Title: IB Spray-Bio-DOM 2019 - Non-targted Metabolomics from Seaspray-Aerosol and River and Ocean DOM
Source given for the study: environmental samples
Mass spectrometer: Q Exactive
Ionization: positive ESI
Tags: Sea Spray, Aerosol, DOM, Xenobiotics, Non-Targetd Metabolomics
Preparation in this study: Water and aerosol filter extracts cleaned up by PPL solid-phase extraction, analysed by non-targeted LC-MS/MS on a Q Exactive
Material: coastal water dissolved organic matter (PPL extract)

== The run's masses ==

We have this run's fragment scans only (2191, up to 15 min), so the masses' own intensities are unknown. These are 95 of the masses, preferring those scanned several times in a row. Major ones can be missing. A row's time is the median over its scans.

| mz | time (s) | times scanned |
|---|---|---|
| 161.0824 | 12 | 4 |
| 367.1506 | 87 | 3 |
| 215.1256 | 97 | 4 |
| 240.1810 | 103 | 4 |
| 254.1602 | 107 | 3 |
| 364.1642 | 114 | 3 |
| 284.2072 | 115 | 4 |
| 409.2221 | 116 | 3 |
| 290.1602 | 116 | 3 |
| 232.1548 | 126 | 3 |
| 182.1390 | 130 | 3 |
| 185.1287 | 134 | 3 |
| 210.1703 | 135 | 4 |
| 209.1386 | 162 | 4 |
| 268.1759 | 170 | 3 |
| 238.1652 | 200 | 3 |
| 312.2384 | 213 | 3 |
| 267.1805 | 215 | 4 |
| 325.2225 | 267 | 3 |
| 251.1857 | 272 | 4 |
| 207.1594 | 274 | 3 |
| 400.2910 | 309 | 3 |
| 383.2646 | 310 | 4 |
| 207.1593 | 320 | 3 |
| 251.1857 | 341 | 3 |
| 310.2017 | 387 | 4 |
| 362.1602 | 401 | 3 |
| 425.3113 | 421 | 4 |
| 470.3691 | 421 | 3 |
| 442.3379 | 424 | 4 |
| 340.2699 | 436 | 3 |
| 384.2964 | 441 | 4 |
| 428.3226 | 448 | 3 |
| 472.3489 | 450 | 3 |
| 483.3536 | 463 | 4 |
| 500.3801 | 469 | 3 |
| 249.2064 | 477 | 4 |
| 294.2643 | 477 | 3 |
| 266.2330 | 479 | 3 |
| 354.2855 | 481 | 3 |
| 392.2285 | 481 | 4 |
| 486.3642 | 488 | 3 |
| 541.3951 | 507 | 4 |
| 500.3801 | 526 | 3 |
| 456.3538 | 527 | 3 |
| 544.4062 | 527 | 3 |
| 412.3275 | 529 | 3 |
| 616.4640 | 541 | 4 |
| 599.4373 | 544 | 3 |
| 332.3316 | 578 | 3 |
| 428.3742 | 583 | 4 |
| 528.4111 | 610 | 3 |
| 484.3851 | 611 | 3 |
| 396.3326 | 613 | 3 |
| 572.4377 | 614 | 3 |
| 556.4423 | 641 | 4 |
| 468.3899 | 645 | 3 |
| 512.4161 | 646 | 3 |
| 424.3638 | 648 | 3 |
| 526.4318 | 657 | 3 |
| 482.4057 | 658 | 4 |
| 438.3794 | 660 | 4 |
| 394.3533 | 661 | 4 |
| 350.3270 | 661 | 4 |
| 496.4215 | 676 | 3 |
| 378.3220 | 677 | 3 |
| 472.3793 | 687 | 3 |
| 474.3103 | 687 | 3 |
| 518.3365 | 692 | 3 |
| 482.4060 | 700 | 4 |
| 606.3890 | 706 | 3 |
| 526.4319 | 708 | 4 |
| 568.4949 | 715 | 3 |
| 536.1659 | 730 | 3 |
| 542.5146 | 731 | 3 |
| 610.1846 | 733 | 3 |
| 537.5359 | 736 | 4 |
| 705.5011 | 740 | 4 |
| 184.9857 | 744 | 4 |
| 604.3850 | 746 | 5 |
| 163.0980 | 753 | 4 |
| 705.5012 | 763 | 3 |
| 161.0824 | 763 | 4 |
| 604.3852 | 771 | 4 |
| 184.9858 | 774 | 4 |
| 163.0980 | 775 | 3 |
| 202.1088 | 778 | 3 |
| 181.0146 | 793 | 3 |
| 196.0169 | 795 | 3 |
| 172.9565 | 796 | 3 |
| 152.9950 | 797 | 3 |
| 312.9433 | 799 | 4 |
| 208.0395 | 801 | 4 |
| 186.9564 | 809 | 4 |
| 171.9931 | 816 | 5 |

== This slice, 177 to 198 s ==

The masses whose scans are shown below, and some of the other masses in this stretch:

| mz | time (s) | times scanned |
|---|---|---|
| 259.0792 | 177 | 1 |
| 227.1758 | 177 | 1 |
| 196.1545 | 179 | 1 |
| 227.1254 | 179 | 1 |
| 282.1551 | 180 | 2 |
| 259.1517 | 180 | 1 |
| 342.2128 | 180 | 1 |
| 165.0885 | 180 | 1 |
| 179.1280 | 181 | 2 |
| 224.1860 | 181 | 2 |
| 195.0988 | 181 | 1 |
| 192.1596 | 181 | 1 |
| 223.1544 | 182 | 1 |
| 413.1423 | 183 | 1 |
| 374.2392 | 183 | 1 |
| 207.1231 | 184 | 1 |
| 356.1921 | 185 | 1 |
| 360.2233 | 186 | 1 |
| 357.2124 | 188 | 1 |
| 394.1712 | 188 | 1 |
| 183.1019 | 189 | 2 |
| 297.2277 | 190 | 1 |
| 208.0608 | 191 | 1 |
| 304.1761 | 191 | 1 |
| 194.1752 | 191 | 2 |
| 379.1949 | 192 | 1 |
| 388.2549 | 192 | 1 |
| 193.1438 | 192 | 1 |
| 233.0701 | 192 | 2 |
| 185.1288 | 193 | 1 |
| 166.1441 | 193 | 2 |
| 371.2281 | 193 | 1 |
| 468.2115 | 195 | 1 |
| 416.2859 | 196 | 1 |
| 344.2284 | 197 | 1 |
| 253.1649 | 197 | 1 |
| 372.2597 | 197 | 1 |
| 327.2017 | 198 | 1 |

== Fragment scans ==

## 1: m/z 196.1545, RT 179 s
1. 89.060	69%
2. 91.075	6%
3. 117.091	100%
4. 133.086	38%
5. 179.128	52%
[M+NH4]+ of C8H18O4, probably 2-[2-(2-Ethoxyethoxy)ethoxy]ethanol, CCOCCOCCOCCO. Class: Organooxygen compounds.
Peak formulas, by exact mass:
  89.060 C4H9O2+
  91.075 C4H11O2+
  117.091 C6H13O2+ (piece *CCOCCOCC)
  133.086 C6H13O3+
  179.128 C8H19O4+ (loss of NH3)
Structure candidates for C8H18O4 [M+NH4]+, most likely first:
  2-[2-(2-Ethoxyethoxy)ethoxy]ethanol, CCOCCOCCOCCO: 74%
  not listed: 26%

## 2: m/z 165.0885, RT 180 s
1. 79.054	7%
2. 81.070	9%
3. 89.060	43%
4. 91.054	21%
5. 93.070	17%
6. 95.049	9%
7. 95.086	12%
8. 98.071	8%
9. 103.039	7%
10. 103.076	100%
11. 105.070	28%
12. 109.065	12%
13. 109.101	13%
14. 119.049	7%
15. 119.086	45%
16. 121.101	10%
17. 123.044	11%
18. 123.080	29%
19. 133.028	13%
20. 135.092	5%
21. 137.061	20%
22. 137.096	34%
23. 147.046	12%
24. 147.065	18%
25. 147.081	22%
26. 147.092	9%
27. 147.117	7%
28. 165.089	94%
Low-mass fragments fit 135.092 C8H11N2+, 123.080 C8H11O+, 119.049 C8H7O+, 109.101 C8H13+, 109.065 C7H9O+, 103.076 C5H11O2+, 103.039 C4H7O3+, 98.071 C4H8N3+, 95.086 C7H11+, 95.049 C6H7O+, 93.070 C7H9+, 91.054 C7H7+, 89.060 C4H9O2+, 81.070 C6H9+.

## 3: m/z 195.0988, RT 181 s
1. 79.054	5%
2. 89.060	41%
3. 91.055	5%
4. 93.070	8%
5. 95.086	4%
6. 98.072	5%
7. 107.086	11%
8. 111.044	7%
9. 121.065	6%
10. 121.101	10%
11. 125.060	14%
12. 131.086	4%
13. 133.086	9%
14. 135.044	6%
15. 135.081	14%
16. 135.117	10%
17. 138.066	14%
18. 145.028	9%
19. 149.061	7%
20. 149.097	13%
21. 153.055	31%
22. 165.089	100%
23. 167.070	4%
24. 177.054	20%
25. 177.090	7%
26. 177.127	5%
Mass differences fit CH2O to 165.089. Low-mass fragments fit 138.066 C6H8N3O+, 133.086 C6H13O3+, 125.060 C7H9O2+, 121.065 C8H9O+, 89.060 C4H9O2+.

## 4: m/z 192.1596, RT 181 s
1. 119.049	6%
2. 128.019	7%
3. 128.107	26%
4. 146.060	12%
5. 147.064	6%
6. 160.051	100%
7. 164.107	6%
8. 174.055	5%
Tentative composition C9H22NO3+. This ion alone may not settle the call.

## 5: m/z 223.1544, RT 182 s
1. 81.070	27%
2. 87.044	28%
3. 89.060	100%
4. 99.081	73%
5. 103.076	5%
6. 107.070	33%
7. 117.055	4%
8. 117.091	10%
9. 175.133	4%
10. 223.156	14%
Level 3: related to the [M+H]+ ion of 2,2'-(Oxydimethanediyl)bis(2-ethylpropane-1,3-diol), CCC(CO)(CO)COCC(CC)(CO)CO, with -C2H4 (-28.0313 Da). That gives C10H22O5 ([M+H]+). Treat the relationship as a lead only.
Peak formulas, by exact mass:
  81.070 C6H9+
  87.044 C4H7O2+
  89.060 C4H9O2+
  99.081 C6H11O+
  103.076 C5H11O2+
  107.070 C4H11O3+
  117.091 C6H13O2+
  175.133 C9H19O3+ (loss of CH4O2)
  223.156 C10H23O5+ (precursor)

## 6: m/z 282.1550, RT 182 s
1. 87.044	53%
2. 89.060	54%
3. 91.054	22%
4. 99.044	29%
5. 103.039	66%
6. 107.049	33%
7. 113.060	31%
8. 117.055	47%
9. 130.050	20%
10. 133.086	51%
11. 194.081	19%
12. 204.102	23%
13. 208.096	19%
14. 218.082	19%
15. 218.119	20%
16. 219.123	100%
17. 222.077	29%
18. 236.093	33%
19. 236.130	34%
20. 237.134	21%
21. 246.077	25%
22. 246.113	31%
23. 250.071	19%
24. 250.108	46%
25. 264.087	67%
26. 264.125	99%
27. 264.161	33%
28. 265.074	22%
Tentative composition C11H24NO7+. This scan alone may not settle the call.

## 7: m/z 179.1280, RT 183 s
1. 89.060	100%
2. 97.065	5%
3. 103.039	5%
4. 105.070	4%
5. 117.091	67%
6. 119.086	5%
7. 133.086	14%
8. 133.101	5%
Elutes with scan 1, and the two masses fit one molecule, C8H18O4, as [M+NH4]+ there and [M+H]+ here. [M+H]+ of C8H18O4; a weak lead is 2-[2-(2-Ethoxyethoxy)ethoxy]ethanol, CCOCCOCCOCCO or something close to it. Class: Organooxygen compounds.
Peak formulas, by exact mass:
  89.060 C4H9O2+ (loss of C4H10O2)
  97.065 C6H9O+
  117.091 C6H13O2+ (loss of C2H6O2)
  133.086 C6H13O3+ (loss of C2H6O)
Structure candidates for C8H18O4 [M+H]+, most likely first:
  2-[2-(2-Ethoxyethoxy)ethoxy]ethanol, CCOCCOCCOCCO: 27%
  not listed: 73%

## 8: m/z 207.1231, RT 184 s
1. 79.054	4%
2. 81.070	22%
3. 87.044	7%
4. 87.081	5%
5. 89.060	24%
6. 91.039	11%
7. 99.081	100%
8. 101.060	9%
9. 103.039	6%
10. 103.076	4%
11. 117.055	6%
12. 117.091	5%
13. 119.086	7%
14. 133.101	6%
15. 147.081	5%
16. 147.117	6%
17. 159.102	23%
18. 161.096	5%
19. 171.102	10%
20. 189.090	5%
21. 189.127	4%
C9H19O5+; most likely C9H18O5 as [M+H]+. No structure assigned.
Peak formulas, by exact mass:
  79.054 C6H7+
  81.070 C6H9+
  87.044 C4H7O2+
  87.081 C5H11O+
  89.060 C4H9O2+
  91.039 C3H7O3+
  99.081 C6H11O+
  101.060 C5H9O2+
  103.039 C4H7O3+
  103.076 C5H11O2+
  117.055 C5H9O3+ (loss of C4H10O2)
  117.091 C6H13O2+ (loss of C3H6O3)
  159.102 C8H15O3+ (loss of CH4O2)
  171.102 C9H15O3+ (loss of 2 H2O)

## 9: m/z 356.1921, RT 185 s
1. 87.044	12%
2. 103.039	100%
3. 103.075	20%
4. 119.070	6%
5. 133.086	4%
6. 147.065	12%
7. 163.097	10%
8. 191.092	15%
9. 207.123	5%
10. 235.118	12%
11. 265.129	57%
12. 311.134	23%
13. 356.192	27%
[M+NH4]+ of C14H26O9, probably CCOC(=O)COCCOCCOCCOCCOCC(=O)O. Class: Carboxylic acids and derivatives.
Peak formulas, by exact mass:
  87.044 C4H7O2+ (piece *CC(=O)OCC)
  103.039 C4H7O3+
  103.075 C5H11O2+
  119.070 C5H11O3+ (piece *COCC(=O)OCC)
  133.086 C6H13O3+ (piece *CCOCC(=O)OCC)
  147.065 C6H11O4+
  163.097 C7H15O4+ (piece *COCCOCC(=O)OCC)
  191.092 C8H15O5+
  207.123 C9H19O5+ (piece *COCCOCCOCC(=O)OCC)
  235.118 C10H19O6+
  265.129 C11H21O7+ (piece *COCCOCCOCCOCCOCC(=O)O)
  311.134 C12H23O9+ (loss of C2H7N)
  356.192 C14H30NO9+ (precursor)
Structure candidates for C14H26O9 [M+NH4]+, most likely first:
  CCOC(=O)COCCOCCOCCOCCOCC(=O)O: 70%
  not listed: 30%

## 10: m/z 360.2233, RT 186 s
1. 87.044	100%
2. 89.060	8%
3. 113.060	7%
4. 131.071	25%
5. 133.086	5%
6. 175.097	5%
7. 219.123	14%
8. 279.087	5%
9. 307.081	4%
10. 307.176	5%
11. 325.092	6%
Tentative composition C14H34NO9+. This ion alone may not settle the call.
Peak formulas, by exact mass:
  87.044 C4H7O2+
  89.060 C4H9O2+
  113.060 C6H9O2+
  131.071 C6H11O3+
  133.086 C6H13O3+
  175.097 C8H15O4+
  307.176 C14H27O7+ (loss of 2 H2O + NH3)

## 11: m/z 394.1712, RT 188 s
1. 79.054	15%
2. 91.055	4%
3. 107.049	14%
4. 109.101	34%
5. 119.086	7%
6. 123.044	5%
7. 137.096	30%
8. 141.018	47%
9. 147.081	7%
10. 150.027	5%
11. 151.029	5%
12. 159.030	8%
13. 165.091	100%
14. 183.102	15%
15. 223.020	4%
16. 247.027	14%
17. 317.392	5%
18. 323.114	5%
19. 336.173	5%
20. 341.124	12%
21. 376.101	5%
C16H28NO10+; most likely C16H24O10 as [M+NH4]+. No structure assigned.
Peak formulas, by exact mass:
  79.054 C6H7+
  91.055 C7H7+
  107.049 C7H7O+
  109.101 C8H13+
  119.086 C9H11+
  123.044 C7H7O2+
  137.096 C9H13O+
  141.018 C6H5O4+
  147.081 C10H11O+
  159.030 C6H7O5+
  165.091 C10H13O2+
  183.102 C10H15O3+
  323.114 C16H19O7+
  341.124 C16H21O8+ (loss of 2 H2O + NH3)

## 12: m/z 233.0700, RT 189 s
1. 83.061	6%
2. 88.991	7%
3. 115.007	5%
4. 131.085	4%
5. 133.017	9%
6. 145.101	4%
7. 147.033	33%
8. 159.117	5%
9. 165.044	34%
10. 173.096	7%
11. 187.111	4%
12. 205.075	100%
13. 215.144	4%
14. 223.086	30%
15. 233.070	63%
Reads as calcium adduct ion (CaC8H17O5+).

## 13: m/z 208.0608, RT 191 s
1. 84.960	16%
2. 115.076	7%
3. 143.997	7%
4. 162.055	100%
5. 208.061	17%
C10H10NO4+; most likely C10H9NO4 as [M+H]+. No structure assigned.
Peak formulas, by exact mass:
  162.055 C9H8NO2+ (loss of CH2O2)
  208.061 C10H10NO4+ (precursor)

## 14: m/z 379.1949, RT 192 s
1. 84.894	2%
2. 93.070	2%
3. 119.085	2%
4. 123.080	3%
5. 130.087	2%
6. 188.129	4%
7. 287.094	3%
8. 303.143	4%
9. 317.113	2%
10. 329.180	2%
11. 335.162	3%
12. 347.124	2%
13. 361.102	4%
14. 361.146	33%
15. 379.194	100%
Ion formula C15H32NaO9+; adduct and structure open. This ion alone may not settle the call.

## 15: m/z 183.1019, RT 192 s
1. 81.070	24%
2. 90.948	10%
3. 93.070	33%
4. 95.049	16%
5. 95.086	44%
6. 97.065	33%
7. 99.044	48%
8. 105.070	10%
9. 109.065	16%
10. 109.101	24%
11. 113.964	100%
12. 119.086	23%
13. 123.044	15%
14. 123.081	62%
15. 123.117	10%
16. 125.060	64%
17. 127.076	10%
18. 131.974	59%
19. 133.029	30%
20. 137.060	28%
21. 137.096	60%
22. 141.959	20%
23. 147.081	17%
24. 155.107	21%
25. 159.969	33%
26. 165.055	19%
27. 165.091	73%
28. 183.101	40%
C10H15O3+; most likely C10H14O3 as [M+H]+. No structure assigned.
Peak formulas, by exact mass:
  81.070 C6H9+
  93.070 C7H9+ (loss of C3H6O3)
  95.049 C6H7O+ (loss of C4H8O2)
  95.086 C7H11+ (loss of C3H4O3)
  97.065 C6H9O+ (loss of C4H6O2)
  99.044 C5H7O2+ (loss of C5H8O)
  105.070 C8H9+ (loss of C2H6O3)
  109.065 C7H9O+ (loss of C3H6O2)
  109.101 C8H13+ (loss of C2H2O3)
  119.086 C9H11+ (loss of CH2O2 + H2O)
  123.044 C7H7O2+ (loss of C3H8O)
  123.081 C8H11O+ (loss of C2H4O2)
  125.060 C7H9O2+ (loss of C3H6O)
  127.076 C7H11O2+ (loss of C3H4O)
  137.060 C8H9O2+ (loss of C2H6O)
  137.096 C9H13O+ (loss of CH2O2)
  147.081 C10H11O+ (loss of 2 H2O)
  155.107 C9H15O2+ (loss of CO)
  165.091 C10H13O2+ (loss of H2O)
  183.101 C10H15O3+ (precursor)

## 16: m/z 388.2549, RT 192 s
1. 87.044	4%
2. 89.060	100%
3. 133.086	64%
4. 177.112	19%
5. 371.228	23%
Tentatively Octaethylene glycol, OCCOCCOCCOCCOCCOCCOCCOCCO (C16H34O9, [M+NH4]+). Class: Organooxygen compounds.
Peak formulas, by exact mass:
  87.044 C4H7O2+
  89.060 C4H9O2+
  133.086 C6H13O3+
  177.112 C8H17O4+
  371.228 C16H35O9+ (loss of NH3)
Structure candidates for C16H34O9 [M+NH4]+, most likely first:
  Octaethylene glycol, OCCOCCOCCOCCOCCOCCOCCOCCO: 59%
  not listed: 41%

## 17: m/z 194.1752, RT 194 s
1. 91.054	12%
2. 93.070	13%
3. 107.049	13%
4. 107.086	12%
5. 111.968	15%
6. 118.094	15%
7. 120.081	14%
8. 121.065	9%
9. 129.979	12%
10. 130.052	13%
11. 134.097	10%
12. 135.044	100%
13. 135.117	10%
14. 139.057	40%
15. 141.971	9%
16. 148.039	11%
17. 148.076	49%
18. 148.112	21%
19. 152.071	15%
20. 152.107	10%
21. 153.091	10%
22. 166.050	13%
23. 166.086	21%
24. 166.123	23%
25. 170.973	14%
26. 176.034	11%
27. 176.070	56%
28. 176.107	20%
Unassigned.

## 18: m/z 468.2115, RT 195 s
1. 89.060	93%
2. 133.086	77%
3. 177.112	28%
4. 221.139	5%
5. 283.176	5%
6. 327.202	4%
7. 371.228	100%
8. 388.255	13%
Tentatively O=S(=O)(O)OCCOCCOCCOCCOCCOCCOCCOCCO (C16H34O12S, [M+NH4]+). Class: Organic sulfuric acids and derivatives.
Peak formulas, by exact mass:
  89.060 C4H9O2+
  133.086 C6H13O3+
  177.112 C8H17O4+
  221.139 C10H21O5+
  283.176 C12H27O7+
  327.202 C14H31O8+
  371.228 C16H35O9+ (loss of H3NO3S)
Structure candidates for C16H34O12S [M+NH4]+, most likely first:
  O=S(=O)(O)OCCOCCOCCOCCOCCOCCOCCOCCO: 66%
  not listed: 34%

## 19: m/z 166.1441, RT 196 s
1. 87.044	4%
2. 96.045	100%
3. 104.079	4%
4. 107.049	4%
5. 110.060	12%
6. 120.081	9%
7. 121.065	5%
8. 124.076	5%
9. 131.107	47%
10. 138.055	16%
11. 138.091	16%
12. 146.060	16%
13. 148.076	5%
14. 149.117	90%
C7H20NO3+; most likely C7H16O3 as [M+NH4]+. No structure assigned.

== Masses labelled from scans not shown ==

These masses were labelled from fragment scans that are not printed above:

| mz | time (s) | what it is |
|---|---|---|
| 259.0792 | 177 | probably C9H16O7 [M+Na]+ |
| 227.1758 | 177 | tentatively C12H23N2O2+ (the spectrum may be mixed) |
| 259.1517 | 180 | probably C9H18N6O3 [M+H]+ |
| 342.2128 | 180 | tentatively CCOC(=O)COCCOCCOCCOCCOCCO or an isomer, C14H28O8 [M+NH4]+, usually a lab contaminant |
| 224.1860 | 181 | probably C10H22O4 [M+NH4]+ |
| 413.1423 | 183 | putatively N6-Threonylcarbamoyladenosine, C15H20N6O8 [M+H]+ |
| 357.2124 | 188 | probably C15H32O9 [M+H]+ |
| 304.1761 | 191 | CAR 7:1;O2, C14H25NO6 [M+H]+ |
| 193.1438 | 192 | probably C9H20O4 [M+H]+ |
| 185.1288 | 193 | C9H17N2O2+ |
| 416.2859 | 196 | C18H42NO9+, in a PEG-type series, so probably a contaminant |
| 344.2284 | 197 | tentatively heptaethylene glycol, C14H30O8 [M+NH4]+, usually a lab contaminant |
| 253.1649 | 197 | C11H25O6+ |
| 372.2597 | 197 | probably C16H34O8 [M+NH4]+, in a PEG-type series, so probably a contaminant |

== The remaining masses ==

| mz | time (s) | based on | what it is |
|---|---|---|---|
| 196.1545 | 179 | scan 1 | likely 2-[2-(2-Ethoxyethoxy)ethoxy]ethanol, C8H18O4 [M+NH4]+, usually a lab contaminant |
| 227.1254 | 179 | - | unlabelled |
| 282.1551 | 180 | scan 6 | tentatively C11H24NO7+, in a PEG-type series, so probably a contaminant |
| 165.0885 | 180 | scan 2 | unlabelled |
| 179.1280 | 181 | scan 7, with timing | probably [M+H]+ of the molecule that gives 196.1545 (likely 2-[2-(2-Ethoxyethoxy)ethoxy]ethanol), usually a lab contaminant |
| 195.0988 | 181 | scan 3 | unlabelled |
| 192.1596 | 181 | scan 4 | tentatively C9H22NO3+ |
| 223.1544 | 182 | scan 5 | probably C10H22O5 [M+H]+ |
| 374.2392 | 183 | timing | probably [M+NH4]+ of the molecule that gives 357.2124 (C15H32O9) |
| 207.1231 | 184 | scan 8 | probably C9H18O5 [M+H]+ |
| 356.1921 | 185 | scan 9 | likely CCOC(=O)COCCOCCOCCOCCOCC(=O)O, C14H26O9 [M+NH4]+, usually a lab contaminant |
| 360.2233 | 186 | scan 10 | tentatively C14H34NO9+ |
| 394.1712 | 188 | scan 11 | probably C16H24O10 [M+NH4]+ |
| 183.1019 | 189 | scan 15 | probably C10H14O3 [M+H]+ |
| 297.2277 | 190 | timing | probably [2M+H]+ of the molecule that gives 166.1441 (C7H16O3) |
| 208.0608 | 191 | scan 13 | probably C10H9NO4 [M+H]+ |
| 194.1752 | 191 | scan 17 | unlabelled |
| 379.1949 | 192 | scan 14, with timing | probably [M+Na]+ of the molecule that gives 357.2124 (C15H32O9) |
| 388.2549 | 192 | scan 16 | tentatively Octaethylene glycol, C16H34O9 [M+NH4]+, usually a lab contaminant |
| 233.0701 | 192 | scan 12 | probably a calcium adduct ion |
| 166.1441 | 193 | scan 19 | probably C7H16O3 [M+NH4]+ |
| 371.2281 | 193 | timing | probably [M+H]+ of the molecule that gives 388.2549 (tentatively Octaethylene glycol), usually a lab contaminant |
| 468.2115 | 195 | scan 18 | tentatively O=S(=O)(O)OCCOCCOCCOCCOCCOCCOCCOCCO, C16H34O12S [M+NH4]+, usually a lab contaminant |
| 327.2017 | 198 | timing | probably [M+H]+ of the molecule that gives 344.2284 (tentatively heptaethylene glycol), usually a lab contaminant |

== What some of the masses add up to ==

- At 179 s, 2 masses probably come from one molecule, likely 2-[2-(2-Ethoxyethoxy)ethoxy]ethanol (C8H18O4), usually a lab contaminant: 196.1545 [M+NH4]+ and 179.1280 [M+H]+.
- At 188 s, 3 masses probably come from one molecule, C15H32O9: 357.2124 [M+H]+, 379.1949 [M+Na]+ and 374.2392 [M+NH4]+.
- At 192 s, 2 masses probably come from one molecule, tentatively Octaethylene glycol (C16H34O9), usually a lab contaminant: 388.2549 [M+NH4]+ and 371.2281 [M+H]+.
- At 193 s, 2 masses probably come from one molecule, C7H16O3: 166.1441 [M+NH4]+ and 297.2277 [2M+H]+.
- At 197 s, 2 masses probably come from one molecule, tentatively heptaethylene glycol (C14H30O8), usually a lab contaminant: 344.2284 [M+NH4]+ and 327.2017 [M+H]+.